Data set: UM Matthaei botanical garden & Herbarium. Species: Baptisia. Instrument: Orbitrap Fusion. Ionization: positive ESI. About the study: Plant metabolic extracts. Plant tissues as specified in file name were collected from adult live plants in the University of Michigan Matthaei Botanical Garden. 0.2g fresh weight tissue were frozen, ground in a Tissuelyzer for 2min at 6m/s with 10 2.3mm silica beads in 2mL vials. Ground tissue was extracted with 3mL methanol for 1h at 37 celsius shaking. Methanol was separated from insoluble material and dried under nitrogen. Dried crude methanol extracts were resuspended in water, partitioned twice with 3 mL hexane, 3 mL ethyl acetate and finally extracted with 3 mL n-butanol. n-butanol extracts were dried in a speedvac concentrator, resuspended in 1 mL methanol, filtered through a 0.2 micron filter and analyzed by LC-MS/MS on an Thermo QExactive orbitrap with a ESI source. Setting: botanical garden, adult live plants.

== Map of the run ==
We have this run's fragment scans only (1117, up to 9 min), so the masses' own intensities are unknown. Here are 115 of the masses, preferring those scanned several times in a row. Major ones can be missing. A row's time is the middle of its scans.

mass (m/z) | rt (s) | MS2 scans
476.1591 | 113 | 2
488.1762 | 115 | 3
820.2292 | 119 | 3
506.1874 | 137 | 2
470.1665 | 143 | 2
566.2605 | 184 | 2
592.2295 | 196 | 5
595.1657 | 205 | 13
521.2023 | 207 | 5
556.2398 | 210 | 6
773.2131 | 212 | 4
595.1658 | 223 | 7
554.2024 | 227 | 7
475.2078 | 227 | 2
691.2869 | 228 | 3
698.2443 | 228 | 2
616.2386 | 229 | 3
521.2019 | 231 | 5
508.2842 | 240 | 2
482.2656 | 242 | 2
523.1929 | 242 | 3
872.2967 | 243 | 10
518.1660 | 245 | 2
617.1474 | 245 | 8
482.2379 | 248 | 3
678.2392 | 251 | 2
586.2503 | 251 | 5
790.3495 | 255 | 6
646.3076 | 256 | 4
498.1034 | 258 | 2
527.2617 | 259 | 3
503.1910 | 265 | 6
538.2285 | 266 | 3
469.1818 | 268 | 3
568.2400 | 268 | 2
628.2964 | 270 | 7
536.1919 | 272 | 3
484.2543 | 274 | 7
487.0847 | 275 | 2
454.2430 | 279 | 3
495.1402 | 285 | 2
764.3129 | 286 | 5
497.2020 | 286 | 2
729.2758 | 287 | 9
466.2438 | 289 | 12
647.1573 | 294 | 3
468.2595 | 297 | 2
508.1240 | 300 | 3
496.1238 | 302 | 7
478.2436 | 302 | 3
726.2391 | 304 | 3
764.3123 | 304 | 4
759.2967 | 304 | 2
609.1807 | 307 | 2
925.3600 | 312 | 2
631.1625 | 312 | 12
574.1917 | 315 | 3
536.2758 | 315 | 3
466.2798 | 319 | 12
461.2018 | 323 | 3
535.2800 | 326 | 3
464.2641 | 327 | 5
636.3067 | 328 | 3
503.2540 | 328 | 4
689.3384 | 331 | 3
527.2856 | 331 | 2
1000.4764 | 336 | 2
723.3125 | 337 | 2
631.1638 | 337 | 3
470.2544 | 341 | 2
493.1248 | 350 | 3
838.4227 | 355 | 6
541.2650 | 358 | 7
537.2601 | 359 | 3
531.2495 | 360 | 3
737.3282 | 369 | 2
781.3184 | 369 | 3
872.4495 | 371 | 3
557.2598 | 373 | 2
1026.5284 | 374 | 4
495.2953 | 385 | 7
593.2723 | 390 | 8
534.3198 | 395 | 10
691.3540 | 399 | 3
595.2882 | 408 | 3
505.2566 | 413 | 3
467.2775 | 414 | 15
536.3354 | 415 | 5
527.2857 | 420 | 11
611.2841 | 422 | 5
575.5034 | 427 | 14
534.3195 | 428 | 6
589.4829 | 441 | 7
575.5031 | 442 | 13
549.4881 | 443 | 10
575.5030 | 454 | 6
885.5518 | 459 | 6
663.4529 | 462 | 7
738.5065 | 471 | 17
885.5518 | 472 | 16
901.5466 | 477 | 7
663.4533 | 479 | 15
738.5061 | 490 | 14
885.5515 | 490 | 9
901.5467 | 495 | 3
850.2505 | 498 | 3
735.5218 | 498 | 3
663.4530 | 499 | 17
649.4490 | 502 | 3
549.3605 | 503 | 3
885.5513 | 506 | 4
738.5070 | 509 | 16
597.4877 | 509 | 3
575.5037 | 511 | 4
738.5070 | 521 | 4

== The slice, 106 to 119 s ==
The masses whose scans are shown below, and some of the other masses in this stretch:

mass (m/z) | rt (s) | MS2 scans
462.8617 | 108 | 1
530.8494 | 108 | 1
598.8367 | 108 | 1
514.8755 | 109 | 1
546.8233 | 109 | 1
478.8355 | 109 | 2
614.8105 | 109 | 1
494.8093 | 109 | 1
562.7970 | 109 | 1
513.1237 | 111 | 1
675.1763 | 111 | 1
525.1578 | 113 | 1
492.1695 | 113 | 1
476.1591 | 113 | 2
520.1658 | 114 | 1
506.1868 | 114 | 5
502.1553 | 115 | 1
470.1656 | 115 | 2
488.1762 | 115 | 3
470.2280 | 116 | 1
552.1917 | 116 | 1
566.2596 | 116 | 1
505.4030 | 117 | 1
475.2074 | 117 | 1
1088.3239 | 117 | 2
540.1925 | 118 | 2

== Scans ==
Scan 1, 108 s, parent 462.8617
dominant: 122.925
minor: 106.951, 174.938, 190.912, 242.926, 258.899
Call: Reads as inorganic or metal-containing ion.

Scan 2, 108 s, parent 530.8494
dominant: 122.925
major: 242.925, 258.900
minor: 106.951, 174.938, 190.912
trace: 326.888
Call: Reads as inorganic or metal-containing ion.

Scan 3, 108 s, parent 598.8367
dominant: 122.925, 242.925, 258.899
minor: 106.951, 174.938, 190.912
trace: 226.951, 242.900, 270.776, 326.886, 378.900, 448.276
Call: Reads as inorganic or metal-containing ion.

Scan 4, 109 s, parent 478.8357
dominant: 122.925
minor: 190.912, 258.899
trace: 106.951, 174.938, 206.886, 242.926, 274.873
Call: Reads as inorganic or metal-containing ion.

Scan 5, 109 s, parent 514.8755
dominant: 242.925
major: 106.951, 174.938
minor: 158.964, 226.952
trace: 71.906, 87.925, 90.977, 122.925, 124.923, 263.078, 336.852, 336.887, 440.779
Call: Reads as inorganic or metal-containing ion.

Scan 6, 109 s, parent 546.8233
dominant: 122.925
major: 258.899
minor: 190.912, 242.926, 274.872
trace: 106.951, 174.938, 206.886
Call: Reads as inorganic or metal-containing ion.

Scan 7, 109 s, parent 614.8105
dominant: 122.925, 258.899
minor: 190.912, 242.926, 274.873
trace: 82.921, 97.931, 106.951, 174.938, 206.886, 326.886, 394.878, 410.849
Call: Reads as inorganic or metal-containing ion.

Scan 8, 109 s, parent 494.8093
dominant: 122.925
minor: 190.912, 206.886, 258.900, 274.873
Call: Reads as inorganic or metal-containing ion.

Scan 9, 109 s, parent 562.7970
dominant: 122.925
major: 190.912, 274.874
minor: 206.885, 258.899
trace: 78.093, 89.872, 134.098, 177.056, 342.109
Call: Reads as inorganic or metal-containing ion.

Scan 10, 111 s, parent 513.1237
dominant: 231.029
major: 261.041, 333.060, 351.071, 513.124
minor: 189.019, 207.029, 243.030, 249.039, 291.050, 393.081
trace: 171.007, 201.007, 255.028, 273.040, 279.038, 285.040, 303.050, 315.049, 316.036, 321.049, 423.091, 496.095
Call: Mass differences fit C6H10O5 to 351.071, C6H12O6 to 333.060, C12H20O10 to 189.019. Tentative formulas, best first: C16H26N4O13P+, score 0.46. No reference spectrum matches.

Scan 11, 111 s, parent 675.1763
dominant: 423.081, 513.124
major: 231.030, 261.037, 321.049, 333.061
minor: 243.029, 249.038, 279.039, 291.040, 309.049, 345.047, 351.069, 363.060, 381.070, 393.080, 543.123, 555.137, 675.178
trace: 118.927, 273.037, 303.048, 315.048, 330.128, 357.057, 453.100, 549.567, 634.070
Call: Mass differences fit C6H10O5 to 513.124, C12H20O10 to 351.069. No formula scored well. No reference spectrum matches.

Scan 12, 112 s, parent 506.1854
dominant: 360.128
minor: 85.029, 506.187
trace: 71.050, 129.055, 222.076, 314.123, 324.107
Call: Mass differences fit C6H10O4 to 360.128. Fragments with one fitting formula: 129.055 C6H9O3+, 85.029 C4H5O2+, 71.050 C4H7O+. Tentative formulas, best first: C21H32NO13+, score 0.40. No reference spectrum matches.

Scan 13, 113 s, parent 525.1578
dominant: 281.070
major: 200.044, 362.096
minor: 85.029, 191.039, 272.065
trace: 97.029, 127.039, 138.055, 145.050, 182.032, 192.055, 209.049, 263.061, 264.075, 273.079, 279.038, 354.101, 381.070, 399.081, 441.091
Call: Fragments with one fitting formula: 145.050 C6H9O4+, 127.039 C6H7O3+, 85.029 C4H5O2+. No formula scored well. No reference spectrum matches.

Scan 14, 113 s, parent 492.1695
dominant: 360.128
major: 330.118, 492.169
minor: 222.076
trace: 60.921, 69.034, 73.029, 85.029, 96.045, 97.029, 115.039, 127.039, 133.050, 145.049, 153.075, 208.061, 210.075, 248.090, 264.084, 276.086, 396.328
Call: Ion formula probably C18H31NNaO13+.
Peak assignments:
- 73.029: C3H5O2+
- 85.029: C4H5O2+
- 97.029: C5H5O2+
- 127.039: C6H7O3+
- 145.049: C6H9O4+
- 153.075: C5H13O5+
- 222.076: C11H12NO4+
- 330.118: C14H20NO8+
- 360.128: C15H22NO9+
- 492.169: precursor

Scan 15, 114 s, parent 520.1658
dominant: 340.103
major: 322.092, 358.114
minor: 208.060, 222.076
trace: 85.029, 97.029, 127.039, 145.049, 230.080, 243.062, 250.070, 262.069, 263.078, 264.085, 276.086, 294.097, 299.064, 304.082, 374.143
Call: Ion formula C21H30NO14+; adduct and structure open.
Peak assignments:
- 85.029: C4H5O2+
- 208.060: C10H10NO4+
- 222.076: C11H12NO4+
- 250.070: C12H12NO5+
- 276.086: C14H14NO5+
- 294.097: C14H16NO6+
- 322.092: C15H16NO7+ loss of C6H14O7
- 340.103: C15H18NO8+ loss of C6H12O6
- 358.114: C15H20NO9+ loss of C6H10O5

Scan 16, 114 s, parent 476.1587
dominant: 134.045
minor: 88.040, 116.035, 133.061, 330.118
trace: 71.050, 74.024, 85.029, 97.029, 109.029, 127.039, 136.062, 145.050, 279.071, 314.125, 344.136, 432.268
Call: Fragments with one fitting formula: 145.050 C6H9O4+, 127.039 C6H7O3+, 116.035 C4H6NO3+, 97.029 C5H5O2+, 88.040 C3H6NO2+, 85.029 C4H5O2+. No formula scored well. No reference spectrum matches.

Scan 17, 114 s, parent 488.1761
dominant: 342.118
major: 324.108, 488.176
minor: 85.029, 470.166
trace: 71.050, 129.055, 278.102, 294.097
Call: Ion formula probably C21H30NO12+.
Peak assignments:
- 71.050: C4H7O+
- 85.029: C4H5O2+
- 129.055: C6H9O3+
- 324.108: C15H18NO7+ loss of C6H12O5
- 342.118: C15H20NO8+ loss of C6H10O4
- 470.166: C21H28NO11+ loss of H2O
- 488.176: precursor

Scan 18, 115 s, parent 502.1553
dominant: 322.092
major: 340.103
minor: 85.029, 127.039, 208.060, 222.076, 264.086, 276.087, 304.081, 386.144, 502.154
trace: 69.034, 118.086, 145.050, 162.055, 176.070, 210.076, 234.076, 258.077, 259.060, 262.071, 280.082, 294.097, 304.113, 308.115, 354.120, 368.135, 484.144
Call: Ion formula C21H28NO13+; adduct and structure open.
Peak assignments:
- 85.029: C4H5O2+
- 127.039: C6H7O3+
- 145.050: C6H9O4+
- 208.060: C10H10NO4+
- 210.076: C10H12NO4+
- 222.076: C11H12NO4+
- 234.076: C12H12NO4+
- 258.077: C14H12NO4+
- 262.071: C13H12NO5+
- 264.086: C13H14NO5+
- 276.087: C14H14NO5+
- 280.082: C13H14NO6+
- 294.097: C14H16NO6+
- 304.081: C15H14NO6+ loss of C6H14O7
- 322.092: C15H16NO7+ loss of C6H12O6
- 340.103: C15H18NO8+ loss of C6H10O5
- 386.144: C17H24NO9+ loss of C4H4O4
- 484.144: C21H26NO12+ loss of H2O
- 502.154: precursor

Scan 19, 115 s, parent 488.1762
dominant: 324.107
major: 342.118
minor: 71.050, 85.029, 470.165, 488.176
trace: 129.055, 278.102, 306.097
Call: Ion formula probably C21H30NO12+.
Peak assignments:
- 71.050: C4H7O+
- 85.029: C4H5O2+
- 129.055: C6H9O3+
- 278.102: C14H16NO5+
- 324.107: C15H18NO7+ loss of C6H12O5
- 342.118: C15H20NO8+ loss of C6H10O4
- 470.165: C21H28NO11+ loss of H2O
- 488.176: precursor

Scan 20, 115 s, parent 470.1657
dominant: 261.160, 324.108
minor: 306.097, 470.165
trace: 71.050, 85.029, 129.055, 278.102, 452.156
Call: Ion C21H28NO11+, likely [M+H]+ of C21H27NO11; structure open.

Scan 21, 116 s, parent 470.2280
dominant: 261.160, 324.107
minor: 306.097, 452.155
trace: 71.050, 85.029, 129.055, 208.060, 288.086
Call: Ion formula probably C25H32N3O6+. This scan alone may not settle the call.

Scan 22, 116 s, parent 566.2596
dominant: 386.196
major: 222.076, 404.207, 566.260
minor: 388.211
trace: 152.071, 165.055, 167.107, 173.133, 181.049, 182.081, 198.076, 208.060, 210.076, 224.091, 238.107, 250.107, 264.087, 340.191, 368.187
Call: Ion C28H40NO11+, likely [M+H]+ of C28H39NO11; structure open.
Peak assignments:
- 152.071: C8H10NO2+
- 181.049: C9H9O4+
- 182.081: C9H12NO3+
- 198.076: C9H12NO4+
- 222.076: C11H12NO4+
- 224.091: C11H14NO4+
- 386.196: C22H28NO5+ loss of C6H12O6
- 388.211: C22H30NO5+ loss of C6H10O6
- 404.207: C22H30NO6+ loss of C6H10O5
- 566.260: precursor

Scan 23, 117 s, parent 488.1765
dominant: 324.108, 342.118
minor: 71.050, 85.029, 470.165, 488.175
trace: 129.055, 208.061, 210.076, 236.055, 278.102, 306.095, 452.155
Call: Ion formula probably C21H30NO12+.
Peak assignments:
- 71.050: C4H7O+
- 85.029: C4H5O2+
- 129.055: C6H9O3+
- 210.076: C10H12NO4+
- 324.108: C15H18NO7+ loss of C6H12O5
- 342.118: C15H20NO8+ loss of C6H10O4
- 470.165: C21H28NO11+ loss of H2O
- 488.175: precursor

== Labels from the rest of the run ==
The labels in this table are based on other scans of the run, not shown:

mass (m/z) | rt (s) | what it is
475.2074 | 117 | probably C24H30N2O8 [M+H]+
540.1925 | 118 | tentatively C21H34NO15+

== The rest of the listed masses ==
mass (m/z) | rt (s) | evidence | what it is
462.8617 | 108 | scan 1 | probably an inorganic or metal-containing ion
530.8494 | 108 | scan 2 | probably an inorganic or metal-containing ion
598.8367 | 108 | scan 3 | probably an inorganic or metal-containing ion
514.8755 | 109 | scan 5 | probably an inorganic or metal-containing ion
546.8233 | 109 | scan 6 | probably an inorganic or metal-containing ion
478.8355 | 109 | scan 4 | probably an inorganic or metal-containing ion
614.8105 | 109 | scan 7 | probably an inorganic or metal-containing ion
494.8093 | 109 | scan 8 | probably an inorganic or metal-containing ion
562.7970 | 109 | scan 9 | probably an inorganic or metal-containing ion
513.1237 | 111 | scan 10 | not assigned
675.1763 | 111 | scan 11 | not assigned
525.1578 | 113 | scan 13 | not assigned
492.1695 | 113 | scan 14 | tentatively C18H31NNaO13+
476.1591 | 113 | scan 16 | not assigned
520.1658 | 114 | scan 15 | C21H30NO14+
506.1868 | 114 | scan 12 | not assigned
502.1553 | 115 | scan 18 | C21H28NO13+
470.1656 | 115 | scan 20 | probably C21H27NO11 [M+H]+
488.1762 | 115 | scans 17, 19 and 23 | tentatively C21H30NO12+
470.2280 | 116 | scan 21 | tentatively C25H32N3O6+
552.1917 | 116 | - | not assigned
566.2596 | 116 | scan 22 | probably C28H39NO11 [M+H]+
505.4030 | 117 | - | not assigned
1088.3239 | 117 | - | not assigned